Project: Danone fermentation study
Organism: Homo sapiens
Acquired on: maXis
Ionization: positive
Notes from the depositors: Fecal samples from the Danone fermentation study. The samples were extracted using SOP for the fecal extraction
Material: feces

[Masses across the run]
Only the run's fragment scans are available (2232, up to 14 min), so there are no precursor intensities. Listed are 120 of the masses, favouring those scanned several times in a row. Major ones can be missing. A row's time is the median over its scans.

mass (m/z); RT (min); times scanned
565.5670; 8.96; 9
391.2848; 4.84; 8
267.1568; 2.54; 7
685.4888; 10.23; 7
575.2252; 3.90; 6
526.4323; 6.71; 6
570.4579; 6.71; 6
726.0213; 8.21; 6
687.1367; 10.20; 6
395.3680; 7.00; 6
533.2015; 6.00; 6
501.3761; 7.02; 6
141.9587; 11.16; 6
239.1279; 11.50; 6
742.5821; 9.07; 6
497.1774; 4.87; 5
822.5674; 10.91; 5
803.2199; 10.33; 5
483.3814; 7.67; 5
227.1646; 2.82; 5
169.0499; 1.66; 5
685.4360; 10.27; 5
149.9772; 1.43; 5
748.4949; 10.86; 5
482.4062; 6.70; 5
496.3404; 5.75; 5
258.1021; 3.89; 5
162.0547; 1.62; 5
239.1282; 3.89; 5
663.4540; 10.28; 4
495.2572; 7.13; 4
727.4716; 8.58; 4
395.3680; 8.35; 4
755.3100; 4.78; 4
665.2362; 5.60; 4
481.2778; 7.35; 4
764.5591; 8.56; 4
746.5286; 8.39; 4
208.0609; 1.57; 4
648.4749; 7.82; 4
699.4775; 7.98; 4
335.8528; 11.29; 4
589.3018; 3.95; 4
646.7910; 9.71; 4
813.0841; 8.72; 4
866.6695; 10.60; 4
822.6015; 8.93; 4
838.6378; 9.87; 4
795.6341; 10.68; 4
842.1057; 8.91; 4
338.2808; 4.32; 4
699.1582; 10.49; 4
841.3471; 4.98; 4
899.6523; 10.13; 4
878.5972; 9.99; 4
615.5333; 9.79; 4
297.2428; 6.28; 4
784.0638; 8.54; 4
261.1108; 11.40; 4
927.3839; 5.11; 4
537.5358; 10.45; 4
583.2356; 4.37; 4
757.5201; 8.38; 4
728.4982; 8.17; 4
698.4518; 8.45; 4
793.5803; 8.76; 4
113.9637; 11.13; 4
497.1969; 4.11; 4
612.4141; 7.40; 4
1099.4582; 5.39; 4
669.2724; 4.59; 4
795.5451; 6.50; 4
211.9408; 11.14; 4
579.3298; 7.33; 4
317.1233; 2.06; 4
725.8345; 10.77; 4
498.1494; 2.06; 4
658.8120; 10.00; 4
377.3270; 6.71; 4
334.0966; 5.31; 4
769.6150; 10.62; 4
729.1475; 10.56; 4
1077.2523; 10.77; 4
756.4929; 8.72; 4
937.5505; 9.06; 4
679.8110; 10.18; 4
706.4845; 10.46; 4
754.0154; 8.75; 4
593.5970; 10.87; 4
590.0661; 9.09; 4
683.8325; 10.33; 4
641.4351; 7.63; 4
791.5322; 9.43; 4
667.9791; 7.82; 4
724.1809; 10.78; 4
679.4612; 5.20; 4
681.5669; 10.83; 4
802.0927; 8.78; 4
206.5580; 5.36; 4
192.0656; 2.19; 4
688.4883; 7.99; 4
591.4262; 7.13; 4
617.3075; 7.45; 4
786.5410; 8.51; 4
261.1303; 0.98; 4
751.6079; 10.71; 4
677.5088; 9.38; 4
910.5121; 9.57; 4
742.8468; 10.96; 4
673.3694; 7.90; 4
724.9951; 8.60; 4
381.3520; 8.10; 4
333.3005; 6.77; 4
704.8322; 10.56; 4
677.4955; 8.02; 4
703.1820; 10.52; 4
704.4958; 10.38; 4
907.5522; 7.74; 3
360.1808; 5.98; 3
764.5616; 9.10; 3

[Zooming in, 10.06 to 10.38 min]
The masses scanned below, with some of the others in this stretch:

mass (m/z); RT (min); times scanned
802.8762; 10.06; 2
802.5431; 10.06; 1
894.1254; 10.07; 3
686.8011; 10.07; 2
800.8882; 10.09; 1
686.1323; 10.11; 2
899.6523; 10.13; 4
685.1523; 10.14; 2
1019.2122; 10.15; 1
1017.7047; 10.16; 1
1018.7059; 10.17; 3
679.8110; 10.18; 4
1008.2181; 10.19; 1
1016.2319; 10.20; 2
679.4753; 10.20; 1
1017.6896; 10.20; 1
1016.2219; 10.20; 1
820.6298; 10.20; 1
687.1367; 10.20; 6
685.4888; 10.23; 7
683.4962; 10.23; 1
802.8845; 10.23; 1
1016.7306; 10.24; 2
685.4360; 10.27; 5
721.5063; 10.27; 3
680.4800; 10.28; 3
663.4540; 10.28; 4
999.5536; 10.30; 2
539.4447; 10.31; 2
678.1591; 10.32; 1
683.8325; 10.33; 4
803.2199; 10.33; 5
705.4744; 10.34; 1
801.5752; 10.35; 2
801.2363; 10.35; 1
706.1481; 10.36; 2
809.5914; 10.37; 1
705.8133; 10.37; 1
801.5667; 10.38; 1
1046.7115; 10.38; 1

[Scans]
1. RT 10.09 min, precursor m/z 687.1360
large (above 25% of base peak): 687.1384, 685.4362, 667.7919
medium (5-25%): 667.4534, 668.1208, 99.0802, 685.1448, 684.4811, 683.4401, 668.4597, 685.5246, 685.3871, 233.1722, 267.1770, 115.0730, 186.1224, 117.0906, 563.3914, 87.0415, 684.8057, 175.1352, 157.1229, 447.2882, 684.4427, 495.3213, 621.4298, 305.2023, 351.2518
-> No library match. Formula: undetermined. Fragments with one fitting formula: 157.1229 C9H17O2+, 99.0802 C6H11O+.

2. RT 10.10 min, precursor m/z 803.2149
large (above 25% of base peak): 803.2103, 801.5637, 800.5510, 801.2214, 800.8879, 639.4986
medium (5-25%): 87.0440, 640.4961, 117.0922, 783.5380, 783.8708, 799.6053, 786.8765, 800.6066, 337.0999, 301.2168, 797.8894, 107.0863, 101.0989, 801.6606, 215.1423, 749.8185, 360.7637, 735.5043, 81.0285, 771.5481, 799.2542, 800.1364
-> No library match. Formula: undetermined. Fragments with one fitting formula: 107.0863 C8H11+, 87.0440 C4H7O2+.

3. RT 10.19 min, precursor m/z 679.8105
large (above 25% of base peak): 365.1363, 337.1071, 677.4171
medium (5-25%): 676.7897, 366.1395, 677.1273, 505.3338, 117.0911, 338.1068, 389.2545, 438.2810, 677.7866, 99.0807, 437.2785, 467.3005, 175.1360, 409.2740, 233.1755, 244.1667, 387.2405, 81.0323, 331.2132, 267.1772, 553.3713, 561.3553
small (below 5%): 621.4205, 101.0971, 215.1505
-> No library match. Formula: undetermined. Fragments with one fitting formula: 117.0911 C6H13O2+, 99.0807 C6H11O+.

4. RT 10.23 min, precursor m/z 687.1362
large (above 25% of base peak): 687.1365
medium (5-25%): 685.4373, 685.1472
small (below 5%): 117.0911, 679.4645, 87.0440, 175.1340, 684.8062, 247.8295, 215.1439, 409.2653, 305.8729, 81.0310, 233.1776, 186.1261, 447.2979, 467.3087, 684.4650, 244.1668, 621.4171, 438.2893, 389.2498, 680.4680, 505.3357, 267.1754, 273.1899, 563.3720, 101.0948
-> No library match. Formula: undetermined. Fragments with one fitting formula: 117.0911 C6H13O2+, 87.0440 C4H7O2+.

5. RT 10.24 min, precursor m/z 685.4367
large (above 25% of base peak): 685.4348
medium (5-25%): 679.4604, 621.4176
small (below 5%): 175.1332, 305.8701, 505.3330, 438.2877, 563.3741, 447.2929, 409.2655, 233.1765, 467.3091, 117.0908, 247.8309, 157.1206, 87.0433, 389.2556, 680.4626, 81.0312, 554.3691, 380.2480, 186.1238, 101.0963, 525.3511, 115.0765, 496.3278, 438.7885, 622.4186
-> Best ion formula, uncertain: C42H63NaO4P+. This ion alone may not settle the call.

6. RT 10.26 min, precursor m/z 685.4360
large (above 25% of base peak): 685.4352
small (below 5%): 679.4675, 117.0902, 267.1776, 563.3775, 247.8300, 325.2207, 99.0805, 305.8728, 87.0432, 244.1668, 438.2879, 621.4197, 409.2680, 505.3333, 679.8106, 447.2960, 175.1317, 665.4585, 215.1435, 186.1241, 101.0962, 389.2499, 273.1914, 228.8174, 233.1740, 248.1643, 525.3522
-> Best ion formula, uncertain: C42H63NaO4P+. This ion alone may not settle the call.

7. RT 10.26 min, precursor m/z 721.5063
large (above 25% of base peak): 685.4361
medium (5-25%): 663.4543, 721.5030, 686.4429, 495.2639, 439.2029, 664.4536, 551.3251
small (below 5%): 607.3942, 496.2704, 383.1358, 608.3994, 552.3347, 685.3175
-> Best ion formula, uncertain: C44H70N2O4P+. This ion alone may not settle the call. Much of the strong signal is not assigned to this ion.

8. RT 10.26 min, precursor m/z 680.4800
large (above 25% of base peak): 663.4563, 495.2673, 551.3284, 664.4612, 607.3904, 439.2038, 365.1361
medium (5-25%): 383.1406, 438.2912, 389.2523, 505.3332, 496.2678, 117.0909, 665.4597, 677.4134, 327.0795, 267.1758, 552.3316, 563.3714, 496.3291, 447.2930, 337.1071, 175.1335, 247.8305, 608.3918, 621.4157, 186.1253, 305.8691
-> Best ion formula, uncertain: C42H67NO4P+.

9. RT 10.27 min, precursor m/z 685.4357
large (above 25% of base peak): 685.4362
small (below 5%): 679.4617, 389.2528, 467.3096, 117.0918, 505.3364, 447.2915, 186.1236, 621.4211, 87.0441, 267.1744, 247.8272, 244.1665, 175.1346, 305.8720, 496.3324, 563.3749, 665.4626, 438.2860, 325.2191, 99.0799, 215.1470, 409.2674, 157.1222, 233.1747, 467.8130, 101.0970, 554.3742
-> Best ion formula, uncertain: C42H63NaO4P+. This ion alone may not settle the call.

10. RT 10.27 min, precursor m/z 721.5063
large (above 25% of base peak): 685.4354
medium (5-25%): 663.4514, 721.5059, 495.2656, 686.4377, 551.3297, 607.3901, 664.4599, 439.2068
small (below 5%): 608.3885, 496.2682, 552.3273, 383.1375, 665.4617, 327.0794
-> Best ion formula, uncertain: C44H70N2O4P+. This ion alone may not settle the call. Much of the strong signal is not assigned to this ion.

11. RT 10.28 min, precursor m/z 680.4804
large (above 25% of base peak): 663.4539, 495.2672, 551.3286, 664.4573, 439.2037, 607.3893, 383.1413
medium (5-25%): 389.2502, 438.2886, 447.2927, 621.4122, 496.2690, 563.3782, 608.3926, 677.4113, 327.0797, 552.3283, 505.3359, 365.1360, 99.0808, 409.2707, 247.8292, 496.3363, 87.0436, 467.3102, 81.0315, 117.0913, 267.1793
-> [M+NH4]+ of C42H63O4P, probably Tris(2,4-di-tert-butylphenyl)phosphate, CC(C)(C)c1ccc(OP(=O)(Oc2ccc(C(C)(C)C)cc2C(C)(C)C)Oc2ccc(C(C)(C)C)cc2C(C)(C)C)c(C(C)(C)C)c1.
Possible structures for C42H63O4P [M+NH4]+ (probability): 0.79 Tris(2,4-di-tert-butylphenyl)phosphate, CC(C)(C)c1ccc(OP(=O)(Oc2ccc(C(C)(C)C)cc2C(C)(C)C)Oc2ccc(C(C)(C)C)cc2C(C)(C)C)c(C(C)(C)C)c1 | 0.21 not listed

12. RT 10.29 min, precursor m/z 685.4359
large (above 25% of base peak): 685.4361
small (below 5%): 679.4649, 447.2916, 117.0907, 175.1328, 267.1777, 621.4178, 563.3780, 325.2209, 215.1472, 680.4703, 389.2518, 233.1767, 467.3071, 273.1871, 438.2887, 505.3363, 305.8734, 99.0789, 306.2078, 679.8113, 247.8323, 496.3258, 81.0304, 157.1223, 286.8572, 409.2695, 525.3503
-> Elutes with scan 11, and together they fit one molecule, C42H63O4P, as [M+NH4]+ there and [M+Na]+ here. The ion is then C42H63NaO4P+.

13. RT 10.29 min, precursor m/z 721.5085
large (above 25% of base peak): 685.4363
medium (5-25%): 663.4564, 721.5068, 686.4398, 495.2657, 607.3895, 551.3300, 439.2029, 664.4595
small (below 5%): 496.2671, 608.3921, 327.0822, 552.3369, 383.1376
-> Best ion formula, uncertain: C44H70N2O4P+. This ion alone may not settle the call. Much of the strong signal is not assigned to this ion.

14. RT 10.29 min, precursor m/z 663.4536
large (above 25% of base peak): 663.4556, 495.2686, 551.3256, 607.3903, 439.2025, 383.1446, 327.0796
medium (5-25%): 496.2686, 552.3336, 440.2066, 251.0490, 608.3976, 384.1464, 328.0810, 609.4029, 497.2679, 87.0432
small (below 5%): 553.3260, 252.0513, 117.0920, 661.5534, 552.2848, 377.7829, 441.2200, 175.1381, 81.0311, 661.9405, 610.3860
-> Appears at about the same time as scan 11, and together they fit one molecule, C42H63O4P, as [M+NH4]+ there and [M+H]+ here. That would make the ion C42H64O4P+.

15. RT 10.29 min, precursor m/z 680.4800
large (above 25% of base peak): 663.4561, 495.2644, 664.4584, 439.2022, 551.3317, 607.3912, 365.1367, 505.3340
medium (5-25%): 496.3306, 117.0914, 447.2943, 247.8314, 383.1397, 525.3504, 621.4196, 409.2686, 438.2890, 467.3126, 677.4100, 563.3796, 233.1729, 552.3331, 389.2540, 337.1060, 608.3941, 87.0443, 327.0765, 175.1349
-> Best ion formula, uncertain: C42H67NO4P+.

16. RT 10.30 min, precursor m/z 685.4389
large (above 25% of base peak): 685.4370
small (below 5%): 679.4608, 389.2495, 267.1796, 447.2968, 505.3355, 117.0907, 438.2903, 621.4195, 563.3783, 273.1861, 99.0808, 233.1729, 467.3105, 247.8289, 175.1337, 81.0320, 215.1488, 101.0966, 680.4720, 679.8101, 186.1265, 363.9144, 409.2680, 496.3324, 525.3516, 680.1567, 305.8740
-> Elutes with scan 11, and the two masses fit one molecule, C42H63O4P, as [M+NH4]+ there and [M+Na]+ here. That would make the ion C42H63NaO4P+.

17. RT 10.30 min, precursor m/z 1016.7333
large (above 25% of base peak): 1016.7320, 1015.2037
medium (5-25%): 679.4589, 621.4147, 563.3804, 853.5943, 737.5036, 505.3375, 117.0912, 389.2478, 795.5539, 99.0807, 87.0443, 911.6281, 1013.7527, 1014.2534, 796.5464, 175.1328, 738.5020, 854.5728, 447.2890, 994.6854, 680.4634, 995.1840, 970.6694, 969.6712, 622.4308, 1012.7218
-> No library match. Formula: undetermined. Fragments with one fitting formula: 117.0912 C6H13O2+, 99.0807 C6H11O+, 87.0443 C4H7O2+.

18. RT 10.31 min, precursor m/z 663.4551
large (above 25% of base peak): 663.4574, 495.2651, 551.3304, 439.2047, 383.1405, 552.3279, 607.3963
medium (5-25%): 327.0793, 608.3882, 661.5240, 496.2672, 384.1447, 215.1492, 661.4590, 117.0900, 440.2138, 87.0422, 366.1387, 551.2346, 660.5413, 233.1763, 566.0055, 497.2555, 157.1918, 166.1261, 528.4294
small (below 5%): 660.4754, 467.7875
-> Comes out with scan 11, and together they fit one molecule, C42H63O4P, as [M+NH4]+ there and [M+H]+ here. [M+H]+ of C42H63O4P, probably Tris(2,4-di-tert-butylphenyl)phosphate, CC(C)(C)c1ccc(OP(=O)(Oc2ccc(C(C)(C)C)cc2C(C)(C)C)Oc2ccc(C(C)(C)C)cc2C(C)(C)C)c(C(C)(C)C)c1.
Possible structures for C42H63O4P [M+H]+ (probability): 0.78 Tris(2,4-di-tert-butylphenyl)phosphate, CC(C)(C)c1ccc(OP(=O)(Oc2ccc(C(C)(C)C)cc2C(C)(C)C)Oc2ccc(C(C)(C)C)cc2C(C)(C)C)c(C(C)(C)C)c1 | 0.22 not listed

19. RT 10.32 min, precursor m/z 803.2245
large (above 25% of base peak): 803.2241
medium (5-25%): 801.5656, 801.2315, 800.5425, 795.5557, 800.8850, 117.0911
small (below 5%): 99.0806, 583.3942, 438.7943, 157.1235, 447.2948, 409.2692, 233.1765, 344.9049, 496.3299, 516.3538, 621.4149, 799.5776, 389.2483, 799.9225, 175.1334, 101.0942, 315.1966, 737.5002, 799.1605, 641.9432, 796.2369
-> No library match. Formula: undetermined. Fragments with one fitting formula: 117.0911 C6H13O2+, 99.0806 C6H11O+.

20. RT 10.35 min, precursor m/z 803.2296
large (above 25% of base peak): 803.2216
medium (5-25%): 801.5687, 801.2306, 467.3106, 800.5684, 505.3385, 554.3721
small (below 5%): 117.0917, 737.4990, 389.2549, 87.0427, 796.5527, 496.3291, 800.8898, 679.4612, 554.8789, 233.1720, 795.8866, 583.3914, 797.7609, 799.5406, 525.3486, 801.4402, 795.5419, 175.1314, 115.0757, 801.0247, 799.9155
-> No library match. Formula: undetermined. Fragments with one fitting formula: 117.0917 C6H13O2+, 115.0757 C6H11O2+.

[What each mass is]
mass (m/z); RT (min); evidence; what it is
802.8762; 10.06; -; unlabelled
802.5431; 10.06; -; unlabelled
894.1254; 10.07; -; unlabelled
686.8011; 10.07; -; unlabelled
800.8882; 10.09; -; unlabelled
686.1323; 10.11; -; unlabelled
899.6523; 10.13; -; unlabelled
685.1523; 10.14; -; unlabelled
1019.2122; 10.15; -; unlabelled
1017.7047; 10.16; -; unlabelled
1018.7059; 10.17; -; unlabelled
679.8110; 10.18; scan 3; unlabelled
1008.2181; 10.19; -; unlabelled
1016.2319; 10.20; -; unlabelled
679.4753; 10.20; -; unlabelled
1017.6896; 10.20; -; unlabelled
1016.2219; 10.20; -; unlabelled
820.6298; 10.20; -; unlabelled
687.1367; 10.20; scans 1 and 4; unlabelled
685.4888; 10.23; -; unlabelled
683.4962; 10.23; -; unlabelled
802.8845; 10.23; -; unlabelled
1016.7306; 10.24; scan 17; unlabelled
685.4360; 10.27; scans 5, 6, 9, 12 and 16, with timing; probably [M+Na]+ of the molecule that gives 663.4540 (likely Tris(2,4-di-tert-butylphenyl)phosphate), usually a lab contaminant
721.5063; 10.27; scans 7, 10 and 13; tentatively C44H70N2O4P+ (the spectrum may be mixed)
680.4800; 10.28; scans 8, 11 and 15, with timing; probably [M+NH4]+ of the molecule that gives 663.4540 (likely Tris(2,4-di-tert-butylphenyl)phosphate), usually a lab contaminant
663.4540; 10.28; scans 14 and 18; likely Tris(2,4-di-tert-butylphenyl)phosphate, C42H63O4P [M+H]+, usually a lab contaminant
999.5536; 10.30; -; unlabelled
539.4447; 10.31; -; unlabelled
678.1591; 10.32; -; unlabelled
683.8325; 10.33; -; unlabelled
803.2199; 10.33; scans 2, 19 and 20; unlabelled
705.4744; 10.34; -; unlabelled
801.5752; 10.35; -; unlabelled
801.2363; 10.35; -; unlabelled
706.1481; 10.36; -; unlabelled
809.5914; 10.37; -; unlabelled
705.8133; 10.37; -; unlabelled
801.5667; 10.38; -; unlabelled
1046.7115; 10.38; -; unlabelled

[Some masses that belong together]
- At 10.28 min, 3 masses probably come from one molecule, likely Tris(2,4-di-tert-butylphenyl)phosphate (C42H63O4P), usually a lab contaminant: 663.4540 [M+H]+, 685.4360 [M+Na]+ and 680.4800 [M+NH4]+.